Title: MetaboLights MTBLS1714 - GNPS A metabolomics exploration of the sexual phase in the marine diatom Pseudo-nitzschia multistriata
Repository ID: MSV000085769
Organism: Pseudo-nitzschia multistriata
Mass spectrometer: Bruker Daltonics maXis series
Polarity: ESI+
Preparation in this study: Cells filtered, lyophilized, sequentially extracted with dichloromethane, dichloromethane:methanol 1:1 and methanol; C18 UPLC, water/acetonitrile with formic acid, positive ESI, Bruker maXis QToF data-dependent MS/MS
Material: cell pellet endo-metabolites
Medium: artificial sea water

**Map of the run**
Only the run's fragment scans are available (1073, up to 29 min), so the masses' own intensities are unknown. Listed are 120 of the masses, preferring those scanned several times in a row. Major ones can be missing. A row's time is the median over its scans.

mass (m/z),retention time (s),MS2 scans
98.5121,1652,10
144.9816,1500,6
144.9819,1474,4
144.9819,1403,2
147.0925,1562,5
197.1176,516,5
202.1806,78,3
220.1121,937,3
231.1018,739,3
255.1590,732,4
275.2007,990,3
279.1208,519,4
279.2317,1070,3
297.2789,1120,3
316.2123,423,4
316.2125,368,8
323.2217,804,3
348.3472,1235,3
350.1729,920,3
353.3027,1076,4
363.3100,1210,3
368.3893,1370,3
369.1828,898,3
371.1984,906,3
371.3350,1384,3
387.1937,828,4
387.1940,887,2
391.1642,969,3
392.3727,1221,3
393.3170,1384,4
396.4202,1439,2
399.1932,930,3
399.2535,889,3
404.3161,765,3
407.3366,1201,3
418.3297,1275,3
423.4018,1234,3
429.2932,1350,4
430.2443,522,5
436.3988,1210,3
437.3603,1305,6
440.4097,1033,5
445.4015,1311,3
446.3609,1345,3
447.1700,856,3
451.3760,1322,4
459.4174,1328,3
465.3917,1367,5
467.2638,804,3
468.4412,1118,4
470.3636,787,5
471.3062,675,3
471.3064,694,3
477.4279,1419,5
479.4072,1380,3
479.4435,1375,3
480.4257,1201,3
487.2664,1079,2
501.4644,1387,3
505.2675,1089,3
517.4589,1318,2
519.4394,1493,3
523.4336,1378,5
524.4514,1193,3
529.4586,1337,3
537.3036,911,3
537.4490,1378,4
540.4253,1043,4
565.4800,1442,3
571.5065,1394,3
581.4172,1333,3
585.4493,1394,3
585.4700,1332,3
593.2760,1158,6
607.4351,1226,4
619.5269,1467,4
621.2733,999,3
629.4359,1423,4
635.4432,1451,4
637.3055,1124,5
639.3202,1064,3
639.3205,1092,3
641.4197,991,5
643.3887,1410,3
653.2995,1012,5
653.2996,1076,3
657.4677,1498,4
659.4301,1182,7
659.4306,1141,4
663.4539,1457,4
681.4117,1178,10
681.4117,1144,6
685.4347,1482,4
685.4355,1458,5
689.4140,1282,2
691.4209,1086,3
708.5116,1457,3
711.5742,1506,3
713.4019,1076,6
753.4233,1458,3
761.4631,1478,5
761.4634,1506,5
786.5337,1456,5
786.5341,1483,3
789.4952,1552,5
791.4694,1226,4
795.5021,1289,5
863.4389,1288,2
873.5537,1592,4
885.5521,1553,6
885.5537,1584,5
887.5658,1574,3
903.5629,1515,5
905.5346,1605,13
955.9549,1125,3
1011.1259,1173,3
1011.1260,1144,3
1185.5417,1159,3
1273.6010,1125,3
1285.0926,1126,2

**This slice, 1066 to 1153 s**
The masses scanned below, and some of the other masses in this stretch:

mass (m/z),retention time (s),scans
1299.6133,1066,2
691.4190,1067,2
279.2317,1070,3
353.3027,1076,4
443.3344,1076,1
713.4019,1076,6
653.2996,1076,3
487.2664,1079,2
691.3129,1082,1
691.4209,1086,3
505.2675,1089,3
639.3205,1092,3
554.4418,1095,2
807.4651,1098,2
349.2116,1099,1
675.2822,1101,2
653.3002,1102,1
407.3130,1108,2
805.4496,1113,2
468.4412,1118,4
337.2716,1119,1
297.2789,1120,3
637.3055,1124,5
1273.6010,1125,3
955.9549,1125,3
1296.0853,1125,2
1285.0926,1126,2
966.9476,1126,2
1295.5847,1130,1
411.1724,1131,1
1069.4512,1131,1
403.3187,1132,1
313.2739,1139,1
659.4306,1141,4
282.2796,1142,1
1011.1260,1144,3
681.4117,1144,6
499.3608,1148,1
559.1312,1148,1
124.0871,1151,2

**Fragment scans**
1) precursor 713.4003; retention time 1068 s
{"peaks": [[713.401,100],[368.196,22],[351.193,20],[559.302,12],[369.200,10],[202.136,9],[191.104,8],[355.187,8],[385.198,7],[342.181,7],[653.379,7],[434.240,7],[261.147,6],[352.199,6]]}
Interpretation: Ion formula probably C42H58NaO8+.
Fragment ions:
- 191.104 C10H16NaO2+
- 202.136 C14H18O+•
- 351.193 C21H28NaO3+
- 355.187 C20H28NaO4+
- 368.196 C21H29NaO4+•
- 434.240 C26H35NaO4+•
- 559.302 C33H44NaO6+
- 653.379 C40H54NaO6+
- 713.401 precursor

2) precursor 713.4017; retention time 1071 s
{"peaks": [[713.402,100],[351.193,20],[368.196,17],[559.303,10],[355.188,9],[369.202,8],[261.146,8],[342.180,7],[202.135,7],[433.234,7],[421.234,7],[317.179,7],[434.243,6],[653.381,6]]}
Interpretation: Ion formula probably C42H58NaO8+.
Fragment ions:
- 202.135 C14H18O+•
- 261.146 C14H22NaO3+
- 342.180 C19H27NaO4+•
- 368.196 C21H29NaO4+•
- 421.234 C25H34NaO4+
- 433.234 C26H34NaO4+
- 653.381 C40H54NaO6+
- 713.402 precursor

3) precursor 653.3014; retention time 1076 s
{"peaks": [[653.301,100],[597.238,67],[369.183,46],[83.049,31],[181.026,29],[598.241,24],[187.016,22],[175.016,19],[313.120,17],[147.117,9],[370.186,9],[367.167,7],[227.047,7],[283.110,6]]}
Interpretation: Ion formula probably C33H51O9P2+.
Fragment ions:
- 83.049 C5H7O+
- 147.117 C11H15+
- 175.016 C6H8O4P+
- 181.026 C5H10O5P+
- 187.016 C7H8O4P+
- 227.047 C10H12O4P+
- 313.120 C15H22O5P+
- 369.183 C19H30O5P+
- 597.238 C29H43O9P2+
- 653.301 precursor

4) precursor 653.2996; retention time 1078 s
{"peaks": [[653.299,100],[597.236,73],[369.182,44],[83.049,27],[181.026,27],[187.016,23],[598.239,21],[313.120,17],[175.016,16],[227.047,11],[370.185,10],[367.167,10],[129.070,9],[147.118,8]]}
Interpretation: Ion formula probably C33H51O9P2+.
Fragment ions:
- 83.049 C5H7O+
- 129.070 C10H9+
- 147.118 C11H15+
- 175.016 C6H8O4P+
- 181.026 C5H10O5P+
- 187.016 C7H8O4P+
- 227.047 C10H12O4P+
- 313.120 C15H22O5P+
- 369.182 C19H30O5P+
- 597.236 C29H43O9P2+
- 653.299 precursor

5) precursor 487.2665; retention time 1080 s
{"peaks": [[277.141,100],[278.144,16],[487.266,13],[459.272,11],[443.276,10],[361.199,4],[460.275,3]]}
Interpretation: Ion formula probably C26H40NaO7+.
Fragment ions:
- 277.141 C14H22NaO4+
- 443.276 C25H40NaO5+
- 459.272 C25H40NaO6+
- 487.266 precursor
Ranked candidates for C26H40O7 [M+Na]+:
- Lasiojasmonate C, CCC=CCC1C(=O)CCC1CC(=O)OCC1C(C)OC(OCC2C(C)OC(=O)C2C)C1C (0.46)
- other (0.54)

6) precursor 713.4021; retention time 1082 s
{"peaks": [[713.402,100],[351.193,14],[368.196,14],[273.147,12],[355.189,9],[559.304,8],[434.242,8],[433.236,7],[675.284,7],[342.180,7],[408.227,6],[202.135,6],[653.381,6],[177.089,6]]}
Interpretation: Ion formula probably C42H58NaO8+.
Fragment ions:
- 177.089 C9H14NaO2+
- 202.135 C14H18O+•
- 273.147 C15H22NaO3+
- 351.193 C21H28NaO3+
- 434.242 C26H35NaO4+•
- 653.381 C40H54NaO6+
- 713.402 precursor

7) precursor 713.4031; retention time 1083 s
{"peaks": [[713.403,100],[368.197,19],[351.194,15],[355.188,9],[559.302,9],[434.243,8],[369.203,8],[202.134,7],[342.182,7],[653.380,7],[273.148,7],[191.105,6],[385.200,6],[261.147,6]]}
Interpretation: Ion formula probably C42H58NaO8+.
Fragment ions:
- 191.105 C10H16NaO2+
- 202.134 C14H18O+•
- 653.380 C40H54NaO6+
- 713.403 precursor

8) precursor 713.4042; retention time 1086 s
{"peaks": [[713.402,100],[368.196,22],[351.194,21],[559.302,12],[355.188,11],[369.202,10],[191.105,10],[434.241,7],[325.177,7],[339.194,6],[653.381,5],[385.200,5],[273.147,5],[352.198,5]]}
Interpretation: Ion formula probably C42H58NaO8+.
Fragment ions:
- 191.105 C10H16NaO2+
- 325.177 C19H26NaO3+
- 355.188 C20H28NaO4+
- 368.196 C21H29NaO4+•
- 434.241 C26H35NaO4+•
- 653.381 C40H54NaO6+
- 713.402 precursor

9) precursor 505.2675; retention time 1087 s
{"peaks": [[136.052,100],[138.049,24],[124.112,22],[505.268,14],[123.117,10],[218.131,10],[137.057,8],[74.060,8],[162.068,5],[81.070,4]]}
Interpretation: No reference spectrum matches. No formula scored well. Low-mass fragments fit 124.112 C8H14N+, 123.117 C9H15+, 74.060 C3H8NO+.

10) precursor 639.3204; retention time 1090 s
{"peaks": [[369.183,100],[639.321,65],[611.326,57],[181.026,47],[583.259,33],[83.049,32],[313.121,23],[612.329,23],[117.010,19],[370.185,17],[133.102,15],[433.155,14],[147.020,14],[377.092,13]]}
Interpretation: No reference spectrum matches. No formula scored well. Precursor loses CO to 611.326, C4H8 to 583.259. Low-mass fragments fit 133.102 C10H13+.

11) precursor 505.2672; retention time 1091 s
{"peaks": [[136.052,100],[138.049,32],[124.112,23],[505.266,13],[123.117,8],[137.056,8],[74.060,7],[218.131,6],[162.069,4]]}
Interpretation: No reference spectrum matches. No formula scored well. Low-mass fragments fit 124.112 C8H14N+, 123.117 C9H15+, 74.060 C3H8NO+.

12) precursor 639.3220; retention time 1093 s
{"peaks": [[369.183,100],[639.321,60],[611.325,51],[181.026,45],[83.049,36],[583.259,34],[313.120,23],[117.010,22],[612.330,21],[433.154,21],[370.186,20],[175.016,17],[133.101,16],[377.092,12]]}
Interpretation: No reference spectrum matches. No formula scored well. Precursor loses CO to 611.325, C4H8 to 583.259. Low-mass fragments fit 133.101 C10H13+.

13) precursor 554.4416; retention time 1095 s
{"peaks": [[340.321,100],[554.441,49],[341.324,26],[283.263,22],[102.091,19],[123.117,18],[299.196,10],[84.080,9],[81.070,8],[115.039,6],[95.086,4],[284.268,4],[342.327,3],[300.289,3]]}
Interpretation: The ion is C32H60NO6+. Likely class: Fatty Acyls.
Fragment ions:
- 81.070 C6H9+
- 84.080 C5H10N+
- 95.086 C7H11+
- 102.091 C5H12NO+
- 115.039 C5H7O3+
- 123.117 C9H15+
- 283.263 C18H35O2+
- 340.321 C21H42NO2+
- 554.441 precursor

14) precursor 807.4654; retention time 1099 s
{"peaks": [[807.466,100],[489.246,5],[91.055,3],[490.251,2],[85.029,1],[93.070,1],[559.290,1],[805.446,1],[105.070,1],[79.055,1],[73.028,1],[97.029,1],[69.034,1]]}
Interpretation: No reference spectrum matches. No formula scored well. Low-mass fragments fit 105.070 C8H9+, 93.070 C7H9+, 91.055 C7H7+, 85.029 C4H5O2+, 79.055 C6H7+, 73.028 C3H5O2+.

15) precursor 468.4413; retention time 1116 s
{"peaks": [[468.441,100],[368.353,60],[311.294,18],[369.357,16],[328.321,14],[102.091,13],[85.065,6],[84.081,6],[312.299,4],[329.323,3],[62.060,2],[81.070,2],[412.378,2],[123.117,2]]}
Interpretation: Tentatively CCCCCCCCCCCCCCCCCC(=O)OCCN1C(C)(C)CC(O)CC1(C)C or a related isomer (C29H57NO3, [M+H]+).
Fragment ions:
- 62.060 C2H8NO+
- 81.070 C6H9+
- 84.081 C5H10N+
- 85.065 C5H9O+
- 102.091 C5H12NO+
- 311.294 C20H39O2+
- 328.321 C20H42NO2+
- 368.353 C23H46NO2+
- 468.441 precursor

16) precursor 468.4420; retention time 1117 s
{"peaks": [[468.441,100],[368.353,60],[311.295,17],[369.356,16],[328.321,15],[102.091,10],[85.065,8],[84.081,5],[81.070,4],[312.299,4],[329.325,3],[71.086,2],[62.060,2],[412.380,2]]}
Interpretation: Tentatively CCCCCCCCCCCCCCCCCC(=O)OCCN1C(C)(C)CC(O)CC1(C)C or a related isomer (C29H57NO3, [M+H]+).
Fragment ions:
- 81.070 C6H9+
- 84.081 C5H10N+
- 85.065 C5H9O+
- 102.091 C5H12NO+
- 311.295 C20H39O2+
- 328.321 C20H42NO2+
- 368.353 C23H46NO2+
- 468.441 precursor

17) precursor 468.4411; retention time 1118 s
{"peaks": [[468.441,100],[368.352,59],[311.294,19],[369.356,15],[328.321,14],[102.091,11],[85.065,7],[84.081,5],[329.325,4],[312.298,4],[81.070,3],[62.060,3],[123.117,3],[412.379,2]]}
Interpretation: Tentatively CCCCCCCCCCCCCCCCCC(=O)OCCN1C(C)(C)CC(O)CC1(C)C or a related isomer (C29H57NO3, [M+H]+).
Fragment ions:
- 62.060 C2H8NO+
- 81.070 C6H9+
- 84.081 C5H10N+
- 85.065 C5H9O+
- 102.091 C5H12NO+
- 123.117 C9H15+
- 311.294 C20H39O2+
- 328.321 C20H42NO2+
- 368.352 C23H46NO2+
- 468.441 precursor

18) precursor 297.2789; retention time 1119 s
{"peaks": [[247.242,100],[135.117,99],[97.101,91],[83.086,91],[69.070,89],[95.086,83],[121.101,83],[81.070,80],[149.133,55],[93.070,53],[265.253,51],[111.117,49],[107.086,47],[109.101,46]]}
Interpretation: A weak lead: FA 18:1 methyl ester, C19H36O2, [M+H]+.
Fragment ions:
- 69.070 C5H9+
- 81.070 C6H9+
- 83.086 C6H11+
- 93.070 C7H9+
- 95.086 C7H11+
- 97.101 C7H13+
- 107.086 C8H11+
- 109.101 C8H13+
- 111.117 C8H15+
- 121.101 C9H13+
- 135.117 C10H15+
- 149.133 C11H17+
- 247.242 C18H31+
- 265.253 C18H33O+

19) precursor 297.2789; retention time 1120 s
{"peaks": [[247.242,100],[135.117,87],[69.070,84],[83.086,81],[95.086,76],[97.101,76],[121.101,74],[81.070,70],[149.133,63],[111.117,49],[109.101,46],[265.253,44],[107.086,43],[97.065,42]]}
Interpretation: A weak lead: FA 18:1 methyl ester, C19H36O2, [M+H]+.
Fragment ions:
- 69.070 C5H9+
- 81.070 C6H9+
- 83.086 C6H11+
- 95.086 C7H11+
- 97.065 C6H9O+
- 97.101 C7H13+
- 107.086 C8H11+
- 109.101 C8H13+
- 111.117 C8H15+
- 121.101 C9H13+
- 135.117 C10H15+
- 149.133 C11H17+
- 247.242 C18H31+
- 265.253 C18H33O+

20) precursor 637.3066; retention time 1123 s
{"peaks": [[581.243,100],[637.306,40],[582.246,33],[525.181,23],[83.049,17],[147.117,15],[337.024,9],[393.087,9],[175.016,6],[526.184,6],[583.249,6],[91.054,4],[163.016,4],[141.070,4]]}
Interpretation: Ion formula probably C33H51O8P2+.
Fragment ions:
- 83.049 C5H7O+
- 91.054 C7H7+
- 147.117 C11H15+
- 163.016 C5H8O4P+
- 175.016 C6H8O4P+
- 393.087 C15H23O8P2+
- 525.181 C25H35O8P2+
- 581.243 C29H43O8P2+
- 637.306 precursor

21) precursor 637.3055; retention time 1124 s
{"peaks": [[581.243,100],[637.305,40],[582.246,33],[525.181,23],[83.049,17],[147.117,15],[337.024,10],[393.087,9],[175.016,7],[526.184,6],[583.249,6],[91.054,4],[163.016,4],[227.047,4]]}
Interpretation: Ion formula probably C33H51O8P2+.
Fragment ions:
- 83.049 C5H7O+
- 91.054 C7H7+
- 147.117 C11H15+
- 175.016 C6H8O4P+
- 393.087 C15H23O8P2+
- 525.181 C25H35O8P2+
- 581.243 C29H43O8P2+
- 637.305 precursor

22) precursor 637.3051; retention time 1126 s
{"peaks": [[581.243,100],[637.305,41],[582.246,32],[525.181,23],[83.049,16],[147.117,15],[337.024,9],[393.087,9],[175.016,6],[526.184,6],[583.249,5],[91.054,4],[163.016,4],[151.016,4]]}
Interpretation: Ion formula probably C33H51O8P2+.
Fragment ions:
- 83.049 C5H7O+
- 91.054 C7H7+
- 147.117 C11H15+
- 175.016 C6H8O4P+
- 393.087 C15H23O8P2+
- 525.181 C25H35O8P2+
- 581.243 C29H43O8P2+
- 637.305 precursor

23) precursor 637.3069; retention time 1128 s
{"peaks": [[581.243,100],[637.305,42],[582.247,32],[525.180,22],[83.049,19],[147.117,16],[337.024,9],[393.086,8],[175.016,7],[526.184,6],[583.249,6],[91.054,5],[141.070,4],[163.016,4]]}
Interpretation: Ion formula probably C33H51O8P2+.
Fragment ions:
- 83.049 C5H7O+
- 91.054 C7H7+
- 141.070 C11H9+
- 147.117 C11H15+
- 175.016 C6H8O4P+
- 393.086 C15H23O8P2+
- 525.180 C25H35O8P2+
- 581.243 C29H43O8P2+
- 637.305 precursor
Ranked candidates for C33H50O8P2 [M+H]+:
- CC(C)(C)c1ccc(OP2(=O)OCC3(CO2)COP(=O)(Oc2ccc(C(C)(C)C)cc2C(C)(C)C)OC3)c(C(C)(C)C)c1 (0.48)
- other (0.52)

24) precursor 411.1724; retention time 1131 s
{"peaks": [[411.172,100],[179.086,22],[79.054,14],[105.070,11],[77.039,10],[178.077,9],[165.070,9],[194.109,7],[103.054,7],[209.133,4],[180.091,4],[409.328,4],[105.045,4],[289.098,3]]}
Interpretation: Ion C24H28O4P+, likely [M+H]+ of C24H27O4P; structure open. Likely class: Organic phosphoric acids and derivatives.
Fragment ions:
- 77.039 C6H5+
- 79.054 C6H7+
- 103.054 C8H7+
- 105.070 C8H9+
- 165.070 C13H9+
- 178.077 C14H10+•
- 179.086 C14H11+
- 194.109 C15H14+•
- 209.133 C16H17+
- 289.098 C16H18O3P+
- 411.172 precursor
Ranked candidates for C24H27O4P [M+H]+:
- tris(3,5-dimethylphenyl) phosphate, Cc1cc(C)cc(OP(=O)(Oc2cc(C)cc(C)c2)Oc2cc(C)cc(C)c2)c1 (0.27)
- tris(2,4-dimethylphenyl) phosphate, Cc1ccc(OP(=O)(Oc2ccc(C)cc2C)Oc2ccc(C)cc2C)c(C)c1 (0.19)
- tris(3,4-dimethylphenyl) phosphate, Cc1ccc(OP(=O)(Oc2ccc(C)c(C)c2)Oc2ccc(C)c(C)c2)cc1C (0.09)
- tris(2,6-dimethylphenyl) phosphate, Cc1cccc(C)c1OP(=O)(Oc1c(C)cccc1C)Oc1c(C)cccc1C (0.08)
- tris(2,5-dimethylphenyl) phosphate, Cc1ccc(C)c(OP(=O)(Oc2cc(C)ccc2C)Oc2cc(C)ccc2C)c1 (0.06)
- other (0.31)

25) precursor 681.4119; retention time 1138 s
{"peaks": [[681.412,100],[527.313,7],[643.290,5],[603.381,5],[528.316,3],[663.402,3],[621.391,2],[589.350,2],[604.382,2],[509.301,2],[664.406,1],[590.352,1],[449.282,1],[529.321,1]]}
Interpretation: Likely Fucoxanthin, CC(=O)OC1CC(C)(C)C(=C=CC(C)=CC=CC(C)=CC=CC=C(C)C=CC=C(C)C(=O)CC23OC2(C)CC(O)CC3(C)C)C(C)(O)C1 (C42H58O6, [M+Na]+). Likely class: Prenol lipids.
Fragment ions:
- 509.301 C33H42NaO3+
- 621.391 C40H54NaO4+
- 663.402 C42H56NaO5+
- 681.412 precursor
Ranked candidates for C42H58O6 [M+Na]+:
- Fucoxanthin, CC(=O)OC1CC(C)(C)C(=C=CC(C)=CC=CC(C)=CC=CC=C(C)C=CC=C(C)C(=O)CC23OC2(C)CC(O)CC3(C)C)C(C)(O)C1 (0.80)
- CC(=O)OC1CC(C)(C)C2(C=CC(C)=CC=CC(C)=CC=CC=C(C)C=CC=C(C)C(=O)CC34OC3(C)CC(O)CC4(C)C)OC2(C)C1 (0.03)
- other (0.17)

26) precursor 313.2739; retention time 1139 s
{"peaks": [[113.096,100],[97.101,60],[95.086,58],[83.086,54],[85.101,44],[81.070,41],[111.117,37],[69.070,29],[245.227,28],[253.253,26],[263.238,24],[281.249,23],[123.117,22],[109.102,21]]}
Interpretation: The ion is C19H37O3+. Likely class: Fatty Acyls.
Fragment ions:
- 69.070 C5H9+
- 81.070 C6H9+
- 83.086 C6H11+
- 85.101 C6H13+
- 95.086 C7H11+
- 97.101 C7H13+
- 109.102 C8H13+
- 111.117 C8H15+
- 113.096 C7H13O+
- 123.117 C9H15+
- 245.227 C18H29+
- 253.253 C17H33O+
- 263.238 C18H31O+
- 281.249 C18H33O2+

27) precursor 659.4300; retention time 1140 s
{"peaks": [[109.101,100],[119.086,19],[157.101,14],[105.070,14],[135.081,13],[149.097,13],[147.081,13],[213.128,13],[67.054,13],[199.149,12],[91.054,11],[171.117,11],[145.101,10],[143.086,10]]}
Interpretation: Appears at about the same time as scan 25, and together they fit one molecule, C42H58O6, as [M+Na]+ there and [M+H]+ here. [M+H]+, C42H58O6, CC(=O)OC1CC(C)(C)C(=C=CC(C)=CC=CC(C)=CC=CC=C(C)C=CC=C(C)C(=O)CC23OC2(C)CC(O)CC3(C)C)C(C)(O)C1, Fucoxanthin [level 2]. Belongs to Lipids and lipid-like molecules / Prenol lipids.
Fragment ions:
- 67.054 C5H7+
- 105.070 C8H9+
- 109.101 C8H13+
- 119.086 C9H11+
- 135.081 C9H11O+
- 143.086 C11H11+
- 145.101 C11H13+
- 147.081 C10H11O+
- 149.097 C10H13O+
- 157.101 C12H13+
- 171.117 C13H15+
- 199.149 C15H19+
- 213.128 C15H17O+

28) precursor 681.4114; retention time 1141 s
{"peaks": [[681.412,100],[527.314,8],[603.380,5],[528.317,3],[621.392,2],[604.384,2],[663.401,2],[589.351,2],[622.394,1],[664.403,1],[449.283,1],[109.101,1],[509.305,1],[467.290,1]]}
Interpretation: Likely Fucoxanthin, CC(=O)OC1CC(C)(C)C(=C=CC(C)=CC=CC(C)=CC=CC=C(C)C=CC=C(C)C(=O)CC23OC2(C)CC(O)CC3(C)C)C(C)(O)C1 (C42H58O6, [M+Na]+). Likely class: Prenol lipids.
Fragment ions:
- 109.101 C8H13+
- 467.290 C31H40NaO2+
- 621.392 C40H54NaO4+
- 663.401 C42H56NaO5+
- 681.412 precursor
Ranked candidates for C42H58O6 [M+Na]+:
- Fucoxanthin, CC(=O)OC1CC(C)(C)C(=C=CC(C)=CC=CC(C)=CC=CC=C(C)C=CC=C(C)C(=O)CC23OC2(C)CC(O)CC3(C)C)C(C)(O)C1 (0.81)
- CC(=O)OC1CC(C)(C)C2(C=CC(C)=CC=CC(C)=CC=CC=C(C)C=CC=C(C)C(=O)CC34OC3(C)CC(O)CC4(C)C)OC2(C)C1 (0.03)
- other (0.16)

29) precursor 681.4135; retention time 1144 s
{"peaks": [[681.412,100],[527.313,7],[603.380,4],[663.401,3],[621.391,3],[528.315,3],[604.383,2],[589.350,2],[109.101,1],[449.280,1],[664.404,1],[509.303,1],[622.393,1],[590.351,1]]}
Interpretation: Likely Fucoxanthin, CC(=O)OC1CC(C)(C)C(=C=CC(C)=CC=CC(C)=CC=CC=C(C)C=CC=C(C)C(=O)CC23OC2(C)CC(O)CC3(C)C)C(C)(O)C1 (C42H58O6, [M+Na]+). Likely class: Prenol lipids.
Fragment ions:
- 109.101 C8H13+
- 449.280 C31H38NaO+
- 621.391 C40H54NaO4+
- 663.401 C42H56NaO5+
- 681.412 precursor
Ranked candidates for C42H58O6 [M+Na]+:
- Fucoxanthin, CC(=O)OC1CC(C)(C)C(=C=CC(C)=CC=CC(C)=CC=CC=C(C)C=CC=C(C)C(=O)CC23OC2(C)CC(O)CC3(C)C)C(C)(O)C1 (0.81)
- CC(=O)OC1CC(C)(C)C2(C=CC(C)=CC=CC(C)=CC=CC=C(C)C=CC=C(C)C(=O)CC34OC3(C)CC(O)CC4(C)C)OC2(C)C1 (0.03)
- other (0.16)

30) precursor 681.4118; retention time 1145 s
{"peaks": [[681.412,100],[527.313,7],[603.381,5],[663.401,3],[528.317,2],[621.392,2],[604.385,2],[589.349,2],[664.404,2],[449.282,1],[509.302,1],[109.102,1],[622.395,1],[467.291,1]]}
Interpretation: Likely Fucoxanthin, CC(=O)OC1CC(C)(C)C(=C=CC(C)=CC=CC(C)=CC=CC=C(C)C=CC=C(C)C(=O)CC23OC2(C)CC(O)CC3(C)C)C(C)(O)C1 (C42H58O6, [M+Na]+). Likely class: Prenol lipids.
Fragment ions:
- 109.102 C8H13+
- 467.291 C31H40NaO2+
- 621.392 C40H54NaO4+
- 663.401 C42H56NaO5+
- 681.412 precursor
Ranked candidates for C42H58O6 [M+Na]+:
- Fucoxanthin, CC(=O)OC1CC(C)(C)C(=C=CC(C)=CC=CC(C)=CC=CC=C(C)C=CC=C(C)C(=O)CC23OC2(C)CC(O)CC3(C)C)C(C)(O)C1 (0.81)
- CC(=O)OC1CC(C)(C)C2(C=CC(C)=CC=CC(C)=CC=CC=C(C)C=CC=C(C)C(=O)CC34OC3(C)CC(O)CC4(C)C)OC2(C)C1 (0.03)
- other (0.16)

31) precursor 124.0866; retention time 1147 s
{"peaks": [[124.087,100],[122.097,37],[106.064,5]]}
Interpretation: Ion formula probably C6H10N3+. This scan alone may not settle the call.

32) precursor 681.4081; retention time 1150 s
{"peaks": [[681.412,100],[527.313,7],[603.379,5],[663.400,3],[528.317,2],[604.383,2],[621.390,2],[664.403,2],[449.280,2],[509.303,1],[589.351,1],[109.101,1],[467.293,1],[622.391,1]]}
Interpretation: Likely Fucoxanthin, CC(=O)OC1CC(C)(C)C(=C=CC(C)=CC=CC(C)=CC=CC=C(C)C=CC=C(C)C(=O)CC23OC2(C)CC(O)CC3(C)C)C(C)(O)C1 (C42H58O6, [M+Na]+). Likely class: Prenol lipids.
Fragment ions:
- 109.101 C8H13+
- 449.280 C31H38NaO+
- 603.379 C40H52NaO3+
- 621.390 C40H54NaO4+
- 663.400 C42H56NaO5+
- 681.412 precursor
Ranked candidates for C42H58O6 [M+Na]+:
- Fucoxanthin, CC(=O)OC1CC(C)(C)C(=C=CC(C)=CC=CC(C)=CC=CC=C(C)C=CC=C(C)C(=O)CC23OC2(C)CC(O)CC3(C)C)C(C)(O)C1 (0.81)
- CC(=O)OC1CC(C)(C)C2(C=CC(C)=CC=CC(C)=CC=CC=C(C)C=CC=C(C)C(=O)CC34OC3(C)CC(O)CC4(C)C)OC2(C)C1 (0.03)
- other (0.16)

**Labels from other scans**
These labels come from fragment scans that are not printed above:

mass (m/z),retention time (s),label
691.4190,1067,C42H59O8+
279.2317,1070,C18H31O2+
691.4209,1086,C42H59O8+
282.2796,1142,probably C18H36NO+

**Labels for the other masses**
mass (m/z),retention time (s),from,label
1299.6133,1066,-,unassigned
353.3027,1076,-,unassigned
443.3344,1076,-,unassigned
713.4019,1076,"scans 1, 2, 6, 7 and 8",tentatively C42H58NaO8+
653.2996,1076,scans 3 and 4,tentatively C33H51O9P2+
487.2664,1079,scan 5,tentatively C26H40NaO7+
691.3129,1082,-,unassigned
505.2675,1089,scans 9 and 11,unassigned
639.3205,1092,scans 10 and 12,unassigned
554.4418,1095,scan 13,C32H60NO6+
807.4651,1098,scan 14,unassigned
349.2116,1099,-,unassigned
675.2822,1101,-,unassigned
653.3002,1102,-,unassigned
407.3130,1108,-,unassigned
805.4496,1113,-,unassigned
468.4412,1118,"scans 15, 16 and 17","tentatively CCCCCCCCCCCCCCCCCC(=O)OCCN1C(C)(C)CC(O)CC1(C)C or an isomer, C29H57NO3 [M+H]+, usually a lab contaminant"
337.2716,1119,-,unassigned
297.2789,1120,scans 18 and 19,"tentatively FA 18:1 methyl ester, C19H36O2 [M+H]+"
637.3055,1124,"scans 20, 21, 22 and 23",tentatively C33H51O8P2+
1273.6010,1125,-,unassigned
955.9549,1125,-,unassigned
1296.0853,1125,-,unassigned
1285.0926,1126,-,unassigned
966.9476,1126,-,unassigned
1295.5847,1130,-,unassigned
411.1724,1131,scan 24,probably C24H27O4P [M+H]+
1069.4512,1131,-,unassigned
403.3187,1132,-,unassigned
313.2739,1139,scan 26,C19H37O3+
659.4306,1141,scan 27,"putatively Fucoxanthin, C42H58O6 [M+H]+"
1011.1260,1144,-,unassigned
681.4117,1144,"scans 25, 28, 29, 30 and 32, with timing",probably [M+Na]+ of the molecule that gives 659.4306 (putatively Fucoxanthin)
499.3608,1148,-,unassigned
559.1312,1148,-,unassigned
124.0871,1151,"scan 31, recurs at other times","tentatively C6H10N3+ (perhaps background, or a peak's tail)"

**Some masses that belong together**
- At 1141 s, 2 masses probably come from one molecule, putatively Fucoxanthin (C42H58O6): 659.4306 [M+H]+ and 681.4117 [M+Na]+.